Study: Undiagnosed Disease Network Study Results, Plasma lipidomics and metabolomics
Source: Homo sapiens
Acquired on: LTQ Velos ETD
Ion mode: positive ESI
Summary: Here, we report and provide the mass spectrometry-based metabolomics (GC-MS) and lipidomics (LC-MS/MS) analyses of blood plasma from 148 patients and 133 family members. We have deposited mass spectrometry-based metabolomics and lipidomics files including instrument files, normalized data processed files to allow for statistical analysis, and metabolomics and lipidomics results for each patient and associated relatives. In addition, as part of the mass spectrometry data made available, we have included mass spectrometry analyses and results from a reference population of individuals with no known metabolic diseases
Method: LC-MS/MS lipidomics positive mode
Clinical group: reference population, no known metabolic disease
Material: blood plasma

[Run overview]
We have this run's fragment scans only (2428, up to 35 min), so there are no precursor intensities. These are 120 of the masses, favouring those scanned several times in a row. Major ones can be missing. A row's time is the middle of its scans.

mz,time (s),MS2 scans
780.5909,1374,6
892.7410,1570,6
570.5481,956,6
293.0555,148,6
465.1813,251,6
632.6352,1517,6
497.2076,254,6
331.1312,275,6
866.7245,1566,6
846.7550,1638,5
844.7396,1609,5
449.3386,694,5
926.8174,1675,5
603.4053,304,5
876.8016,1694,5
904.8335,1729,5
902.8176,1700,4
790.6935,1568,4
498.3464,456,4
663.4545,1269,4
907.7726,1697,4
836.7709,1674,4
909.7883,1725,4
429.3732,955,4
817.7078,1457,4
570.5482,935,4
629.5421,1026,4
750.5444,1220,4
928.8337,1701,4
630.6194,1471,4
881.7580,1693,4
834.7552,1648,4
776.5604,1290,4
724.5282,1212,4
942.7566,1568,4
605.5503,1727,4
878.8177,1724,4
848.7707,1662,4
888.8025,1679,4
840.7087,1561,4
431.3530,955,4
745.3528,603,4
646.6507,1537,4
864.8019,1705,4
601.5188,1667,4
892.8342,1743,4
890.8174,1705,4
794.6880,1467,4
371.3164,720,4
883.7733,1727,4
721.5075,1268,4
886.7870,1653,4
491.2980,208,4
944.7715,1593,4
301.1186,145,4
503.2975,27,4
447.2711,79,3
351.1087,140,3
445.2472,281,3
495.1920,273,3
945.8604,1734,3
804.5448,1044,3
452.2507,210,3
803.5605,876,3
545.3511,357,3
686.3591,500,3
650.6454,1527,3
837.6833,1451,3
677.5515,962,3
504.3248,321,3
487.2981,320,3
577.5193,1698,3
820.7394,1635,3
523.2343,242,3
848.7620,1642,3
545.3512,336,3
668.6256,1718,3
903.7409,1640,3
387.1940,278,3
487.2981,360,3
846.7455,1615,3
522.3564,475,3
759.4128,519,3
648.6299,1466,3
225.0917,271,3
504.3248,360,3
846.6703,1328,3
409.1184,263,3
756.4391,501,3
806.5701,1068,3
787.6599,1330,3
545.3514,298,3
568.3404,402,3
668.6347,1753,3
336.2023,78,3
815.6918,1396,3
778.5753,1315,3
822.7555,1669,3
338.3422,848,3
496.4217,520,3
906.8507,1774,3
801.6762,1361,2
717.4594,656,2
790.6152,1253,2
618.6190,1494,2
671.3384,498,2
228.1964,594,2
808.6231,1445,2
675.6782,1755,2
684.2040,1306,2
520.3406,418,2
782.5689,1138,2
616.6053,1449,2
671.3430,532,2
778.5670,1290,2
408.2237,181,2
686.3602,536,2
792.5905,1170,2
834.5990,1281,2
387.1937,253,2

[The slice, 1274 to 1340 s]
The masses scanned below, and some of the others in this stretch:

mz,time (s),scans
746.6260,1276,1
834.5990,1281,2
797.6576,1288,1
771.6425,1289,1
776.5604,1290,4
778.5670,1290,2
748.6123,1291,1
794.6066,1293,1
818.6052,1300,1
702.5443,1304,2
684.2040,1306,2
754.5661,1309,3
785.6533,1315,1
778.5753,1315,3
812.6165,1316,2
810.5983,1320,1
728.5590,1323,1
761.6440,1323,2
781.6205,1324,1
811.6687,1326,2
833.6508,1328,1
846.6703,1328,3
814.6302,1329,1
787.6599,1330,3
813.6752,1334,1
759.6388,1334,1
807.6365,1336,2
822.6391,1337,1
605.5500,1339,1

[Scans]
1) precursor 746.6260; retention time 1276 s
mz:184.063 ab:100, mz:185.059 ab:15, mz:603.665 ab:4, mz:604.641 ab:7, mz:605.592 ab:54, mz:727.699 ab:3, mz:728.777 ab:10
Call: Best ion formula, uncertain: C42H86N2O6P+. The selected precursor is its M+1 isotope peak.

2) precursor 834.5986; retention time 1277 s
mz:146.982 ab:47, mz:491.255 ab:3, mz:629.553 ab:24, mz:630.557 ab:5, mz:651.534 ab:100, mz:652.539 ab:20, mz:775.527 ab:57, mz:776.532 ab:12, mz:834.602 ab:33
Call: Best ion formula, uncertain: C46H86NNaO8P+.
Fragment ions: 834.602 C46H86NNaO8P+ (precursor); 775.527 C43H77NaO8P+ (C3H9N lost); 629.553 C41H73O4+; 146.982 C2H5NaO4P+

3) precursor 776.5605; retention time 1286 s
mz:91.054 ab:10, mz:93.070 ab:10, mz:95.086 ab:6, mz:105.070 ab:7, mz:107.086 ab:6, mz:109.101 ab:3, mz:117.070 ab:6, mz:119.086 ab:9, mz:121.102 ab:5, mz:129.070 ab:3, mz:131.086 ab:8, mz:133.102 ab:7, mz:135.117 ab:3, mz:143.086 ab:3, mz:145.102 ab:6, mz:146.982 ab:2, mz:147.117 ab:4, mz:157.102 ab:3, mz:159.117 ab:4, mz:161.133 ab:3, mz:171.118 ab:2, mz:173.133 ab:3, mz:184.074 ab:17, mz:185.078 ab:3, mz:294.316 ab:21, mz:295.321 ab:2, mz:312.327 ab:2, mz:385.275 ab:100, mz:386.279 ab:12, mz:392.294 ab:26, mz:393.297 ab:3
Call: Ion formula C45H79NO7P+; adduct and structure open.
Fragment ions: 392.294 C20H43NO4P+; 385.275 C25H37O3+; 294.316 C20H40N+; 184.074 C5H15NO4P+; 145.102 C11H13+; 133.102 C10H13+; 131.086 C10H11+; 121.102 C9H13+; 119.086 C9H11+; 117.070 C9H9+; 107.086 C8H11+; 105.070 C8H9+; 95.086 C7H11+; 93.070 C7H9+; 91.054 C7H7+

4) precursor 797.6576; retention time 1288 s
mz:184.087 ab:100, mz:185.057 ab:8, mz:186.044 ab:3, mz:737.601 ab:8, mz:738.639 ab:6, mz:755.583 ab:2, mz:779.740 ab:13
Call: Best ion formula, uncertain: C46H90N2O6P+. This scan alone may not settle the call.

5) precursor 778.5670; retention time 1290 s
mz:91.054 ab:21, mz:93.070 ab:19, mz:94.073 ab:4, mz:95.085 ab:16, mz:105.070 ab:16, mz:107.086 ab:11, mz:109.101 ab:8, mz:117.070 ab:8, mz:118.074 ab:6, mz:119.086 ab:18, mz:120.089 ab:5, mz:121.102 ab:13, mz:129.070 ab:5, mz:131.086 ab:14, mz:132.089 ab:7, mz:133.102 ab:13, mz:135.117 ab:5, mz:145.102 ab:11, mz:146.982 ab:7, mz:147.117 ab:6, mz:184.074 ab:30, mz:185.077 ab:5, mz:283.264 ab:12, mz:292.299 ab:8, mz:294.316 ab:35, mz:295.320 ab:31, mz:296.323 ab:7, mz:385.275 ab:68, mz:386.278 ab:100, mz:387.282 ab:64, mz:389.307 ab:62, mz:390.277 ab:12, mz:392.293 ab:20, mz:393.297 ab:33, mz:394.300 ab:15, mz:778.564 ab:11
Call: Best ion formula, uncertain: C45H79NO7P+. The selected precursor is its M+2 isotope peak.

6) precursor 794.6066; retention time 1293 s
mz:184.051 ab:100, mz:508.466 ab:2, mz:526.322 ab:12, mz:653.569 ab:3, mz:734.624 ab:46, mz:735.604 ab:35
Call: C46H85NO7P+; most likely C46H84NO7P as [M+H]+. No structure assigned. This scan alone may not settle the call.

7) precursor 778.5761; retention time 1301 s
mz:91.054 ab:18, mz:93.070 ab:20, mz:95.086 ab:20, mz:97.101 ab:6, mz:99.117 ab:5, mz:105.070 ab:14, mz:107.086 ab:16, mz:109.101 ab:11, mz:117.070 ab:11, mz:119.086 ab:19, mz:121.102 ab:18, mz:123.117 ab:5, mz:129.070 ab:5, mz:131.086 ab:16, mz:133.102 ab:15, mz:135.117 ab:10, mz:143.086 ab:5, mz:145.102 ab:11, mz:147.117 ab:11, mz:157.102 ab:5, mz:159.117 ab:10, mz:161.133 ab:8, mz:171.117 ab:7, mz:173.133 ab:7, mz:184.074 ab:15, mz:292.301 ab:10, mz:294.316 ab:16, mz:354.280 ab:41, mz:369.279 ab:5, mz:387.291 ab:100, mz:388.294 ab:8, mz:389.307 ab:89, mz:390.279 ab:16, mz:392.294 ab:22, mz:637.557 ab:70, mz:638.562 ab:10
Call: Ion formula C45H81NO7P+; adduct and structure open. Class: Glycerophospholipids.
Fragment ions: 637.557 C43H73O3+; 392.294 C20H43NO4P+; 389.307 C25H41O3+; 387.291 C25H39O3+; 369.279 C25H37O2+; 354.280 C24H36NO+; 294.316 C20H40N+; 292.301 C20H38N+; 184.074 C5H15NO4P+; 173.133 C13H17+; 171.117 C13H15+; 161.133 C12H17+; 159.117 C12H15+; 157.102 C12H13+; 147.117 C11H15+; 145.102 C11H13+; 143.086 C11H11+; 135.117 C10H15+; 133.102 C10H13+; 131.086 C10H11+; 129.070 C10H9+; 123.117 C9H15+; 121.102 C9H13+; 119.086 C9H11+; 117.070 C9H9+; 109.101 C8H13+; 107.086 C8H11+; 105.070 C8H9+; 99.117 C7H15+; 97.101 C7H13+; 95.086 C7H11+; 93.070 C7H9+; 91.054 C7H7+

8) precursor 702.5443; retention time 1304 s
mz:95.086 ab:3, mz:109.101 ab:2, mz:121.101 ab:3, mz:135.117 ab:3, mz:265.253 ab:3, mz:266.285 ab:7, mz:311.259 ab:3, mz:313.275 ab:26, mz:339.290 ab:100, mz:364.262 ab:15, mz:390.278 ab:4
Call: C39H77NO7P+; most likely C39H76NO7P as [M+H]+. No structure assigned. Class: Glycerophospholipids.
Fragment ions: 390.278 C20H41NO4P+; 364.262 C18H39NO4P+; 339.290 C21H39O3+; 313.275 C19H37O3+; 266.285 C18H36N+

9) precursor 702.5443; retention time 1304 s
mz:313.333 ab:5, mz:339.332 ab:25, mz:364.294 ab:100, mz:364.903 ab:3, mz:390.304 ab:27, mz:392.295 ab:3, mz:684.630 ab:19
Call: Best ion formula, uncertain: C39H77NO7P+. This scan alone may not settle the call.

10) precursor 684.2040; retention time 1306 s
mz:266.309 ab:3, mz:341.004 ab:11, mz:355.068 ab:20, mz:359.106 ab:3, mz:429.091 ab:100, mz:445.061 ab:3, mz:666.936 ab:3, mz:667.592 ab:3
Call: Reads as siloxane background ion. This scan alone may not settle the call.

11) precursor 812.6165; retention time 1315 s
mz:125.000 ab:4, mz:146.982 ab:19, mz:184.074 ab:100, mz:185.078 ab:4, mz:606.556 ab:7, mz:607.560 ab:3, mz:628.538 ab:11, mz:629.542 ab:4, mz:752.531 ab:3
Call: C46H87NO8P+; most likely C46H86NO8P as [M+H]+. No structure assigned.
Fragment ions: 184.074 C5H15NO4P+

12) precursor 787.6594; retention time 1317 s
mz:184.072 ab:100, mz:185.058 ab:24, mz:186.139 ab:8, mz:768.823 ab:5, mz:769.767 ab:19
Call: Best ion formula, uncertain: C45H90N2O6P+. The selected precursor is its M+2 isotope peak.

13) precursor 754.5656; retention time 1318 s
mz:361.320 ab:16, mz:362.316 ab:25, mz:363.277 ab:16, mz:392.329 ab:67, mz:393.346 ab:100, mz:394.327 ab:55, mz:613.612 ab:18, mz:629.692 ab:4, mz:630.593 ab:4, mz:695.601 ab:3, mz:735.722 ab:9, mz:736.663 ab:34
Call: Best ion formula, uncertain: C43H79NO7P+. The selected precursor is its M+2 isotope peak.

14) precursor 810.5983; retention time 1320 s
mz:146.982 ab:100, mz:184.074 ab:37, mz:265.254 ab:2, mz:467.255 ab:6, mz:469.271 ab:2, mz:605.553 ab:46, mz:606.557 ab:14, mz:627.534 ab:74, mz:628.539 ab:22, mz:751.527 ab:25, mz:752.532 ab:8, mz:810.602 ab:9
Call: Ion formula C44H86NNaO8P+; adduct and structure open. This scan alone may not settle the call.
Fragment ions: 810.602 C44H86NNaO8P+ (precursor); 751.527 C41H77NaO8P+ (C3H9N lost); 605.553 C39H73O4+; 467.255 C23H41NaO6P+; 146.982 C2H5NaO4P+

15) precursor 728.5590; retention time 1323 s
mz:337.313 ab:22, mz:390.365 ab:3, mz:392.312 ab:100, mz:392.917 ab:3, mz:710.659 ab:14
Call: Best ion formula, uncertain: C41H79NO7P+. This scan alone may not settle the call.

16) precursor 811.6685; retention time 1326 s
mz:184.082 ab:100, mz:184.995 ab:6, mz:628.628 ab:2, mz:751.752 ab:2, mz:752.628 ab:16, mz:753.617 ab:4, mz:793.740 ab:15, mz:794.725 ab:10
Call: Best ion formula, uncertain: C47H92N2O6P+. This scan alone may not settle the call.

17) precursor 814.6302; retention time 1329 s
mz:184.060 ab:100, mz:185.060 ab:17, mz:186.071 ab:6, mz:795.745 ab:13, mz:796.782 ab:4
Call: Likely the lipid PC 38:2 (C46H88NO8P, [M+H]+). This scan alone may not settle the call.
Fragment ions: 185.060 C12H9O2+; 184.060 C8H10NO4+

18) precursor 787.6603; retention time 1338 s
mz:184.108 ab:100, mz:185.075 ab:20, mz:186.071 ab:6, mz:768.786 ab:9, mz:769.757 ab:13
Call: Best ion formula, uncertain: C45H90N2O6P+. The selected precursor is its M+2 isotope peak.

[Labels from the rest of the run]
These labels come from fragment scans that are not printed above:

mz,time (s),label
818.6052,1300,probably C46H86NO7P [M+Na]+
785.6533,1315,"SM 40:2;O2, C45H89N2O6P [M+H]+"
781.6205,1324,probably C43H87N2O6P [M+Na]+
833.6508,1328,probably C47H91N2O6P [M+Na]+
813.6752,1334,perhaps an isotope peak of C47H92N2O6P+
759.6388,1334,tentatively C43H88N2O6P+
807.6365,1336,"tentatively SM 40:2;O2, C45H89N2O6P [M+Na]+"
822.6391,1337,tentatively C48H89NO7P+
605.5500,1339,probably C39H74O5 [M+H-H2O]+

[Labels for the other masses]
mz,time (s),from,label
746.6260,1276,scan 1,perhaps an isotope peak of C42H86N2O6P+
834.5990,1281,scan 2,tentatively C46H86NNaO8P+
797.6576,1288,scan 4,tentatively C46H90N2O6P+
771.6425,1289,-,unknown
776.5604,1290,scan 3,C45H79NO7P+
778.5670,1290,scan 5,perhaps an isotope peak of C45H79NO7P+
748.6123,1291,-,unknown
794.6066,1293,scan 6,probably C46H84NO7P [M+H]+
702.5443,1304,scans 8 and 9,probably C39H76NO7P [M+H]+
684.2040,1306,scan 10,probably a siloxane background ion
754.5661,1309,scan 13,perhaps an isotope peak of C43H79NO7P+
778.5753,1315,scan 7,C45H81NO7P+
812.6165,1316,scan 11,probably C46H86NO8P [M+H]+
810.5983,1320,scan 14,probably C44H86NNaO8P+
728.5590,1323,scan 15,tentatively C41H79NO7P+
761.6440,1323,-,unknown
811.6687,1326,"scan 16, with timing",probably [M+H]+ of the molecule that gives 833.6508 (C47H91N2O6P)
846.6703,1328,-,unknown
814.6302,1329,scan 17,"likely PC 38:2, C46H88NO8P [M+H]+"
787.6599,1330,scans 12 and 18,perhaps an isotope peak of C45H90N2O6P+

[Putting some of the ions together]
- At 1328 s, 2 masses probably come from one molecule, C47H91N2O6P: 833.6508 [M+Na]+ and 811.6687 [M+H]+.